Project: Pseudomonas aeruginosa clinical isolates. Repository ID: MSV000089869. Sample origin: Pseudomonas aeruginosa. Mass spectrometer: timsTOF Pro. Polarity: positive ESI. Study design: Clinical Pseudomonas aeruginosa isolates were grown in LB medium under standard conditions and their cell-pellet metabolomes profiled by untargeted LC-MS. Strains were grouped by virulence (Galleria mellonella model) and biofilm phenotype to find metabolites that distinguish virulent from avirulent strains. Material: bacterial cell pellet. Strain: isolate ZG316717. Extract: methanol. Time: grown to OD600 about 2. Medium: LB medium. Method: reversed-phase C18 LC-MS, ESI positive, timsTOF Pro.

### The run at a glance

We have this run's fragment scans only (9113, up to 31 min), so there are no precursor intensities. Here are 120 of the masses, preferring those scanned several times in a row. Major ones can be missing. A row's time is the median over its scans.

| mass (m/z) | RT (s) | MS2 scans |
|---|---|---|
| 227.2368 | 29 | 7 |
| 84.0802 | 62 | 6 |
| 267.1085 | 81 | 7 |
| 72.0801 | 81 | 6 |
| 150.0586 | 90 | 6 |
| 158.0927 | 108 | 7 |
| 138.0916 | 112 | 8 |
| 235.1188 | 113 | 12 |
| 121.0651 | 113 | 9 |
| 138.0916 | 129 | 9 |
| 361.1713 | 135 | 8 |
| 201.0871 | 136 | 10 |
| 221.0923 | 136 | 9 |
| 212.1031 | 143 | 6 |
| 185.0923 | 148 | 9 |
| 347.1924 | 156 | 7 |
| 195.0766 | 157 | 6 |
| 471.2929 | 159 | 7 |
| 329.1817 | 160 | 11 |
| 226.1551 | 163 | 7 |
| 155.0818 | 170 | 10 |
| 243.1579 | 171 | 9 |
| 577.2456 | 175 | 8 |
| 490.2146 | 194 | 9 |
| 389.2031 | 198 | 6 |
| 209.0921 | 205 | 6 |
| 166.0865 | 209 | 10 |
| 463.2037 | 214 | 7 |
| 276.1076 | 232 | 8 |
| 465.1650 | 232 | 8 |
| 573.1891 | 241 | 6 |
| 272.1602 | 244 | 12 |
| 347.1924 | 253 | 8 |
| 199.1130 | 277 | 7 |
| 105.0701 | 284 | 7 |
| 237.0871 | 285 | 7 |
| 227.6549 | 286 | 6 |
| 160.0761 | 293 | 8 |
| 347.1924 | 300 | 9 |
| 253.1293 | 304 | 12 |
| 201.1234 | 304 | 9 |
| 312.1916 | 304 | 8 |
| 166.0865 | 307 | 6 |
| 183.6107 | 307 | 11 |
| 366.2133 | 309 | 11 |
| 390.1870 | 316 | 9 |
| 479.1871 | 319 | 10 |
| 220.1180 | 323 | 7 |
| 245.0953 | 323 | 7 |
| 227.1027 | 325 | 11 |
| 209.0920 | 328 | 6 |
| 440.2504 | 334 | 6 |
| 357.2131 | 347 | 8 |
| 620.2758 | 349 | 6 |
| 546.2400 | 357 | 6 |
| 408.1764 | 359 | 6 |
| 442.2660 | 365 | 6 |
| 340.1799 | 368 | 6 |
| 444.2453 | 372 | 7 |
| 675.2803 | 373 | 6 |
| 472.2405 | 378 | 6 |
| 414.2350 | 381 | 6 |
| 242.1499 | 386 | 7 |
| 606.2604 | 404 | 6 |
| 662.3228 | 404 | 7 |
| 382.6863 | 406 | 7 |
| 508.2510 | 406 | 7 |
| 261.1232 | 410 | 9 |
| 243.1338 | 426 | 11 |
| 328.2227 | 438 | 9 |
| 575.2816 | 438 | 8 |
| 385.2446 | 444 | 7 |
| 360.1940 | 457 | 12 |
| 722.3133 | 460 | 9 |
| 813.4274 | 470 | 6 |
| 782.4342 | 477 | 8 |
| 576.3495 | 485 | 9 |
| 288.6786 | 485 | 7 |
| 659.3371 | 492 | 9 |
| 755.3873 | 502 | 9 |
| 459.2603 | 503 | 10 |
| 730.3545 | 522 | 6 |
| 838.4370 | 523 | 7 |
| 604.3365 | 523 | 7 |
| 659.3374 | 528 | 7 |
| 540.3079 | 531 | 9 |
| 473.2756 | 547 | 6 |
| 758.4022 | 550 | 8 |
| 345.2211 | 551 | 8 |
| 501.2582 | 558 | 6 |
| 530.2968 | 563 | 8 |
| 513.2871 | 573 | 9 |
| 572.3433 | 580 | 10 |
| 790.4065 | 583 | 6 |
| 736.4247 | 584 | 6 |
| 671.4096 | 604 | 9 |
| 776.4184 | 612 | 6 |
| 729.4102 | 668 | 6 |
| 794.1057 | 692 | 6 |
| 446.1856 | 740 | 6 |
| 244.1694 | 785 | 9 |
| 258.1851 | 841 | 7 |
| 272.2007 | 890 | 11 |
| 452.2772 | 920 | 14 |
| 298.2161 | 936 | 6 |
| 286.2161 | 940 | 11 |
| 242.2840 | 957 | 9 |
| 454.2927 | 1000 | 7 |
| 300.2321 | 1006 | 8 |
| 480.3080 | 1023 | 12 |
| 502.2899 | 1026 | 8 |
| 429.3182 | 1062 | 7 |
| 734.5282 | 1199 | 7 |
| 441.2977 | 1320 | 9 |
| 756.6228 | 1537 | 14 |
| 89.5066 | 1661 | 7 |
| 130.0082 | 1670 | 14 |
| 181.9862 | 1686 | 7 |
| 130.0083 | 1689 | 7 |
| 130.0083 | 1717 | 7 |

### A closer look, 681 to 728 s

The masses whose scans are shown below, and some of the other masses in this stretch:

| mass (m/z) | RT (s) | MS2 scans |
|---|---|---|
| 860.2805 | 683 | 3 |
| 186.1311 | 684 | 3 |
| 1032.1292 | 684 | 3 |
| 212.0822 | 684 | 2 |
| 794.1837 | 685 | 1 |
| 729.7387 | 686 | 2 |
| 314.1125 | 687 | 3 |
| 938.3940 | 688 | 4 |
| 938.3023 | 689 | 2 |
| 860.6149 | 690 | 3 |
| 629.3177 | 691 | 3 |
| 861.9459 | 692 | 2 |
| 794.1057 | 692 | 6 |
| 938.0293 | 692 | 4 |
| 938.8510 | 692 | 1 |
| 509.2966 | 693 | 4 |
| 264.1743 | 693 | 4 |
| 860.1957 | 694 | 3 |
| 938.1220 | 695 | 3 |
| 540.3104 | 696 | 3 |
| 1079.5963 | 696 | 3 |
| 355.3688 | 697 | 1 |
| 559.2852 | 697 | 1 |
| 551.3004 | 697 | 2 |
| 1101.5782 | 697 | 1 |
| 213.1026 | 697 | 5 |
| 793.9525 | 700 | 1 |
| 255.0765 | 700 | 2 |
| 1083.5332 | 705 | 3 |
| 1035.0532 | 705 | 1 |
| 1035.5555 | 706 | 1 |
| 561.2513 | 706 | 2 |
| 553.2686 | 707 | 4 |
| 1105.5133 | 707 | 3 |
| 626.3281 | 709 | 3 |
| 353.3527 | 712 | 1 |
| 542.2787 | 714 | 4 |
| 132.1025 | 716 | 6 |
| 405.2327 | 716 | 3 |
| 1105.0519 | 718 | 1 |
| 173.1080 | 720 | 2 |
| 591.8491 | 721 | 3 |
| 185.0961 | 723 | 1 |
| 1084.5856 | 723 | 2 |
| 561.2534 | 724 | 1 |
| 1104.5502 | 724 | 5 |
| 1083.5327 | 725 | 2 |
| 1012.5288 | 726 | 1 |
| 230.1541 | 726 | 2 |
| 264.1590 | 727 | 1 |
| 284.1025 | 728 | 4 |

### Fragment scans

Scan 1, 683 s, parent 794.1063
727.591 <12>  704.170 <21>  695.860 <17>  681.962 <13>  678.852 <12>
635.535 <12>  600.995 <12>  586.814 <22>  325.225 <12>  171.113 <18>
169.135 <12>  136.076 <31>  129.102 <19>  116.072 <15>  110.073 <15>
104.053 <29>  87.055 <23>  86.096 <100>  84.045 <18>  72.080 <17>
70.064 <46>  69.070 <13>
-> By mass alone: 136.076 C8H10NO+, 87.055 C3H7N2O+, 86.096 C5H12N+, 84.045 C4H6NO+, 72.080 C4H10N+, 69.070 C5H9+.

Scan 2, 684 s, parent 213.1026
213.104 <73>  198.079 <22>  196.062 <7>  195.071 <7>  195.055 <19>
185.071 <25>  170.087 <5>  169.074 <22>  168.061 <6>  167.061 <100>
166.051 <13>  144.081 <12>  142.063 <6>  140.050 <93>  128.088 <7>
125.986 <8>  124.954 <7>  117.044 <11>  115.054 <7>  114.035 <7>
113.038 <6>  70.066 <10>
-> [M+H]+ of C13H12N2O; best candidate, uncertain: Harmine, COc1ccc2c(c1)[nH]c1c(C)nccc12.
Assigned peaks:
- 70.066 = C4H8N+
- 113.038 = C9H5+
- 115.054 = C9H7+ (C4H6N2O lost)
- 117.044 = C7H5N2+ (C6H8O lost)
- 140.050 = C10H6N+ (C3H7NO lost)
- 144.081 = C10H10N+ (C3H3NO lost)
- 167.061 = C11H7N2+ (C2H6O lost)
- 185.071 = C11H9N2O+ (C2H4 lost)
- 198.079 = C12H10N2O+•
- 213.104 = C13H13N2O+ (precursor)
Chance of each structure for C13H12N2O [M+H]+:
- Harmine, COc1ccc2c(c1)[nH]c1c(C)nccc12, p=57%
- 6-Methoxyharman, COc1ccc2[nH]c3c(C)nccc3c2c1, p=12%
- 4-Methoxy-1-methyl-9h-pyrido[3,4-b]indole, COc1cnc(C)c2[nH]c3ccccc3c12, p=7%
- 7-methoxy-4-methyl-9H-pyrido[3,4-b]indole, COc1ccc2c(c1)[nH]c1cncc(C)c12, p=4%
- something else, p=20%

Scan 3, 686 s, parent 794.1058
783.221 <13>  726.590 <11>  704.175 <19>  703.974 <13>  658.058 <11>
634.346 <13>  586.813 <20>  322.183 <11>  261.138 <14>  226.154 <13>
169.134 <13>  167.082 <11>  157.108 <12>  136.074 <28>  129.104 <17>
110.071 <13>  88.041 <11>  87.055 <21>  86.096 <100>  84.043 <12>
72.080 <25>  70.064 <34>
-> By mass alone: 169.134 C9H17N2O+, 167.082 C8H11N2O2+, 157.108 C6H13N4O+, 110.071 C5H8N3+, 87.055 C3H7N2O+, 86.096 C5H12N+.

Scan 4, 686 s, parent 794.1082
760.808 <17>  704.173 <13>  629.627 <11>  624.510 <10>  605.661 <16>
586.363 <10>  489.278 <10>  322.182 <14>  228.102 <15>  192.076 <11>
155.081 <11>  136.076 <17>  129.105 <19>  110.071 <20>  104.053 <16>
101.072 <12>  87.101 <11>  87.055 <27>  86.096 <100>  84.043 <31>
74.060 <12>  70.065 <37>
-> By mass alone: 110.071 C5H8N3+, 101.072 C4H9N2O+, 87.055 C3H7N2O+, 86.096 C5H12N+, 74.060 C3H8NO+, 70.065 C4H8N+.

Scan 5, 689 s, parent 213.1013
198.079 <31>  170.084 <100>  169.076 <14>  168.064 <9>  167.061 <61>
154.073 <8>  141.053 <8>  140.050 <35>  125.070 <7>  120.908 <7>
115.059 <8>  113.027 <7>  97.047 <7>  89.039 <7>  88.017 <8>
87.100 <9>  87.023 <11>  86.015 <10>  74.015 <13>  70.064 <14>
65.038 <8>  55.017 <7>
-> C13H13N2O+; most likely C13H12N2O as [M+H]+. No structure assigned.
Assigned peaks:
- 55.017 = C3H3O+
- 65.038 = C5H5+
- 70.064 = C4H8N+
- 89.039 = C7H5+
- 140.050 = C10H6N+ (C3H7NO lost)
- 167.061 = C11H7N2+ (C2H6O lost)
- 169.076 = C11H9N2+ (C2H4O lost)
- 170.084 = C11H10N2+•
- 198.079 = C12H10N2O+•
Chance of each structure for C13H12N2O [M+H]+:
- Harmine, COc1ccc2c(c1)[nH]c1c(C)nccc12, p=26%
- 6-Methoxyharman, COc1ccc2[nH]c3c(C)nccc3c2c1, p=17%
- COc1ccc2nc3c(C)[nH]ccc-3c2c1 (in silico), p=4%
- something else, p=53%

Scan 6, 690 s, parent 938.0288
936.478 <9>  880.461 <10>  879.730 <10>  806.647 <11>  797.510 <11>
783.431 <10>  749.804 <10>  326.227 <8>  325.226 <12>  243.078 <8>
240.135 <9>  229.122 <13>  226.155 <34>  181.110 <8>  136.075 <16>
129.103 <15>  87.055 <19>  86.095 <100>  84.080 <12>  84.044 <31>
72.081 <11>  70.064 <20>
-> By mass alone: 129.103 C6H13N2O+, 87.055 C3H7N2O+, 84.044 C4H6NO+, 72.081 C4H10N+, 70.064 C4H8N+.

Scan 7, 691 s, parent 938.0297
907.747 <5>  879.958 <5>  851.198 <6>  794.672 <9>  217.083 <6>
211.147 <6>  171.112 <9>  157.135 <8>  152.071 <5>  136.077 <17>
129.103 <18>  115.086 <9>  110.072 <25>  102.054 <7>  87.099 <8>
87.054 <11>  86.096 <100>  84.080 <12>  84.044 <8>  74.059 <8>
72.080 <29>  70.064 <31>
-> By mass alone: 152.071 C8H10NO2+, 136.077 C8H10NO+, 129.103 C6H13N2O+, 115.086 C5H11N2O+, 86.096 C5H12N+, 84.080 C5H10N+, 84.044 C4H6NO+, 74.059 C3H8NO+.

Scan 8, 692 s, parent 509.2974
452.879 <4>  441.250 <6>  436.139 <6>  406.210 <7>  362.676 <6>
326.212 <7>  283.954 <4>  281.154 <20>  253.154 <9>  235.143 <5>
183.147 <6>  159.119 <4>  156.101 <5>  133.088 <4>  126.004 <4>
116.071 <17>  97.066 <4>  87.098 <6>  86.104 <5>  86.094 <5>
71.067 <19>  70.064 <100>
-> C25H41N4O7+; most likely C25H40N4O7 as [M+H]+. No structure assigned. A better scan would help confirm this.
Assigned peaks:
- 70.064 = C4H8N+
- 116.071 = C5H10NO2+
- 126.004 = CH4NO6+
- 253.154 = C13H21N2O3+
- 326.212 = C21H28NO2+
- 441.250 = C24H33N4O4+

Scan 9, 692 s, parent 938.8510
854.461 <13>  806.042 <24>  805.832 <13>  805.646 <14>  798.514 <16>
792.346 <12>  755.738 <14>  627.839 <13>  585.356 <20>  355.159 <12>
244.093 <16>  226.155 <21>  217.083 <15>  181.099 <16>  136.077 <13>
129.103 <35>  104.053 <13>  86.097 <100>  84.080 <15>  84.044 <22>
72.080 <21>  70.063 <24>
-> By mass alone: 129.103 C6H13N2O+, 86.097 C5H12N+, 84.080 C5H10N+, 84.044 C4H6NO+.

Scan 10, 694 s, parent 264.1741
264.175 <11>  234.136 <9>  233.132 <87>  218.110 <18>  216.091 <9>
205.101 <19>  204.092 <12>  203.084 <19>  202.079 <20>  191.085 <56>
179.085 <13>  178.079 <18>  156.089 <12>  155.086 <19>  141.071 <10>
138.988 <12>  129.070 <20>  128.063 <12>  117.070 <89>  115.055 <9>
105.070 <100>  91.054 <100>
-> Ion formula C19H22N+; adduct and structure open.
Assigned peaks:
- 91.054 = C7H7+
- 105.070 = C8H9+
- 115.055 = C9H7+
- 117.070 = C9H9+
- 128.063 = C10H8+•
- 129.070 = C10H9+
- 155.086 = C12H11+
- 179.085 = C14H11+ (C5H11N lost)
- 191.085 = C15H11+ (C4H11N lost)
- 205.101 = C16H13+ (C3H9N lost)
- 218.110 = C17H14+•
- 233.132 = C18H17+ (CH5N lost)
- 264.175 = C19H22N+ (precursor)

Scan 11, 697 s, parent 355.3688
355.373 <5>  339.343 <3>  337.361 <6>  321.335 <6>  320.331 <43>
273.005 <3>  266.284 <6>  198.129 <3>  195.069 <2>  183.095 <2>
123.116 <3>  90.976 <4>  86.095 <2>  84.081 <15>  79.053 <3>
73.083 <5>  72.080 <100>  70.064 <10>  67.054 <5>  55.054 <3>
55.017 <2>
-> Ion formula C22H47N2O+; adduct and structure open.
Assigned peaks:
- 67.054 = C5H7+
- 72.080 = C4H10N+
- 84.081 = C5H10N+
- 266.284 = C18H36N+ (C4H11NO lost)
- 320.331 = C22H42N+ (H2O + NH3 lost)

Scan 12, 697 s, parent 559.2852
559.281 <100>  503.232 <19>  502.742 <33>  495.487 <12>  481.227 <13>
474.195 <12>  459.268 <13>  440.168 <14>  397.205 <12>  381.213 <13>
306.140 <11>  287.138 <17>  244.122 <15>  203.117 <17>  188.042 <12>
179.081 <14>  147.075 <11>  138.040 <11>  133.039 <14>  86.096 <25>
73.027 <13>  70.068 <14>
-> By mass alone: 86.096 C5H12N+.

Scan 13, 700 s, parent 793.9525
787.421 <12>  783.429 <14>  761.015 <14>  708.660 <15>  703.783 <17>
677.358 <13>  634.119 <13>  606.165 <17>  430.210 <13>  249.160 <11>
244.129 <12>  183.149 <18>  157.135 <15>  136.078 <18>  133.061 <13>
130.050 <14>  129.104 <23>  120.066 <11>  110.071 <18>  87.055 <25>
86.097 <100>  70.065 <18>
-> By mass alone: 130.050 C5H8NO3+, 120.066 C4H10NO3+, 110.071 C5H8N3+, 87.055 C3H7N2O+, 86.097 C5H12N+, 70.065 C4H8N+.

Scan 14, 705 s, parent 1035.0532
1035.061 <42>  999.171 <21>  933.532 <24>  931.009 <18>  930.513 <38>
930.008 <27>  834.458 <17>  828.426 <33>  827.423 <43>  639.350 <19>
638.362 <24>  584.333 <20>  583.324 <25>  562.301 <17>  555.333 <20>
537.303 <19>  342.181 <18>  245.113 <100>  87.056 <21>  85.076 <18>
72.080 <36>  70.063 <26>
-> By mass alone: 87.056 C3H7N2O+, 85.076 C4H9N2+, 72.080 C4H10N+.

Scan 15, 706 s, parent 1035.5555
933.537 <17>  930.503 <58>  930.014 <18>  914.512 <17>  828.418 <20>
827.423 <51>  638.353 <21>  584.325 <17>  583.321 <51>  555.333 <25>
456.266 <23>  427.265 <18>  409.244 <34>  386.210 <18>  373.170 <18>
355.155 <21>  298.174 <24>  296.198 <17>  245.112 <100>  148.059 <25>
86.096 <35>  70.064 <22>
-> By mass alone: 86.096 C5H12N+, 70.064 C4H8N+.

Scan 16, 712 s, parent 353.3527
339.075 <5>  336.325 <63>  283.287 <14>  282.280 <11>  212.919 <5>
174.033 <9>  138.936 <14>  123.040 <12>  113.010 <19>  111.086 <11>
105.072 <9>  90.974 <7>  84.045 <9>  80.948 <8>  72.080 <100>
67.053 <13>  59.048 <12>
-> Ion formula C22H45N2O+; adduct and structure open.
Assigned peaks:
- 72.080 = C4H10N+
- 84.045 = C4H6NO+
- 282.280 = C18H36NO+ (C4H9N lost)
- 336.325 = C22H42NO+ (NH3 lost)

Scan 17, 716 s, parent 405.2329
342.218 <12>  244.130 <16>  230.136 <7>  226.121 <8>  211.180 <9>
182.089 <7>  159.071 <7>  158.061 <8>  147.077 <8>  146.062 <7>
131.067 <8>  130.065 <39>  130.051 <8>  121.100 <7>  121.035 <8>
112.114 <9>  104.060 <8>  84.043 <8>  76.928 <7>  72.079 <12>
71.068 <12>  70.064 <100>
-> Best ion formula, uncertain: C17H33N4O7+.

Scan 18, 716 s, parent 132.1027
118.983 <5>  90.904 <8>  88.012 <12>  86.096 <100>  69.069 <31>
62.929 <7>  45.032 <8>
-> [M+H]+ of C6H13NO2; a weak lead is Leucine, CC(C)CC(N)C(=O)O or something close to it. A better scan would help confirm this.
Assigned peaks:
- 69.069 = C5H9+ (CH5NO2 lost)
- 86.096 = C5H12N+ (CH2O2 lost)

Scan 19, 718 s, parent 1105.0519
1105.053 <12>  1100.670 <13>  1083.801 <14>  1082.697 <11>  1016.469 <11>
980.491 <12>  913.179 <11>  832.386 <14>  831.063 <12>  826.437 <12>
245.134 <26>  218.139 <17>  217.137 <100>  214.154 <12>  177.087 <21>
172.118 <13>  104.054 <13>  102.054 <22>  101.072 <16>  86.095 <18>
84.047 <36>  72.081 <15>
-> By mass alone: 102.054 C4H8NO2+, 72.081 C4H10N+.

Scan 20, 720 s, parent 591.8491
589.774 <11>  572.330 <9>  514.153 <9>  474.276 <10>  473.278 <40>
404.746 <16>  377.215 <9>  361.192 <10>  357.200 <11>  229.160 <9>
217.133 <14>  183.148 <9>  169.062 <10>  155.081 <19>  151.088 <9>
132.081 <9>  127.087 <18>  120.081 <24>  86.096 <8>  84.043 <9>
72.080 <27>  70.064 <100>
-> By mass alone: 132.081 C9H10N+, 127.087 C6H11N2O+, 120.081 C8H10N+, 86.096 C5H12N+, 72.080 C4H10N+.

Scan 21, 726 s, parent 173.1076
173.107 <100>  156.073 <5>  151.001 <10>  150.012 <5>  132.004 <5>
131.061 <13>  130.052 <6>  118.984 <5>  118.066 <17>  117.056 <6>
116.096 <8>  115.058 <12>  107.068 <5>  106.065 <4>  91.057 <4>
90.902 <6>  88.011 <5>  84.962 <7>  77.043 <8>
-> Best ion formula, uncertain: C11H13N2+.

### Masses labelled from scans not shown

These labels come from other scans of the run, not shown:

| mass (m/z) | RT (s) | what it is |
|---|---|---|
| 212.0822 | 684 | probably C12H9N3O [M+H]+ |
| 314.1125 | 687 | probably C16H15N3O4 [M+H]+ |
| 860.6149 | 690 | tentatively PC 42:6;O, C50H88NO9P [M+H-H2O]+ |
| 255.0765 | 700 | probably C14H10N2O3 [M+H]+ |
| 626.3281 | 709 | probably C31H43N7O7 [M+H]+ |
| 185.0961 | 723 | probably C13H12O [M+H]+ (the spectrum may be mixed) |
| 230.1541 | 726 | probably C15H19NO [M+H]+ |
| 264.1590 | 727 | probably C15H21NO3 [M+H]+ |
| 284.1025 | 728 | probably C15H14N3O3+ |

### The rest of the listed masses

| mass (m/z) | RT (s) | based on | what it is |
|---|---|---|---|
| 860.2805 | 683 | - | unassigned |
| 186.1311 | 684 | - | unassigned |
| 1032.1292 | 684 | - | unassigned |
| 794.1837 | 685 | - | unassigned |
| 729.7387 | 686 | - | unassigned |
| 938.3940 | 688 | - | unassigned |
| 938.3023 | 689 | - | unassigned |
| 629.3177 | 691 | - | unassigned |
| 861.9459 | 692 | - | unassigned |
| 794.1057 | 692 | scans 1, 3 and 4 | unassigned |
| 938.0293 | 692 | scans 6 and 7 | unassigned |
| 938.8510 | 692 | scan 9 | unassigned |
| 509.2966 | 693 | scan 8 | probably C25H40N4O7 [M+H]+ |
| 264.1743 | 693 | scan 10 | C19H22N+ |
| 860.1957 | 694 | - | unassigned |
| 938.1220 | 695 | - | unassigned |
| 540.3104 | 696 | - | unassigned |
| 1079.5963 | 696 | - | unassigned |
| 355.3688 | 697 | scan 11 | C22H47N2O+ |
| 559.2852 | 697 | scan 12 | unassigned |
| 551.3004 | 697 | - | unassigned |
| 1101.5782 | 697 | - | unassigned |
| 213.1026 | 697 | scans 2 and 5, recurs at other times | tentatively Harmine, C13H12N2O [M+H]+ (perhaps background, or a peak's tail) |
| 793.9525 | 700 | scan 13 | unassigned |
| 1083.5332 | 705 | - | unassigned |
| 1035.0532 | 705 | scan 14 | unassigned |
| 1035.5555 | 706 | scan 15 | unassigned |
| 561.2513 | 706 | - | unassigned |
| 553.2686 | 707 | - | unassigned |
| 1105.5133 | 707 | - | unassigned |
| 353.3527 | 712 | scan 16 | C22H45N2O+ |
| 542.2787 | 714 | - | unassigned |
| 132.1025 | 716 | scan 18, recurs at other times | tentatively Leucine or an isomer, C6H13NO2 [M+H]+ (perhaps background, or a peak's tail) |
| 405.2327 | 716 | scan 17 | tentatively C17H33N4O7+ |
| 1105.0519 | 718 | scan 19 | unassigned |
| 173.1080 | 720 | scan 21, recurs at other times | tentatively C11H13N2+ (perhaps background, or a peak's tail) |
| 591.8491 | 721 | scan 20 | unassigned |
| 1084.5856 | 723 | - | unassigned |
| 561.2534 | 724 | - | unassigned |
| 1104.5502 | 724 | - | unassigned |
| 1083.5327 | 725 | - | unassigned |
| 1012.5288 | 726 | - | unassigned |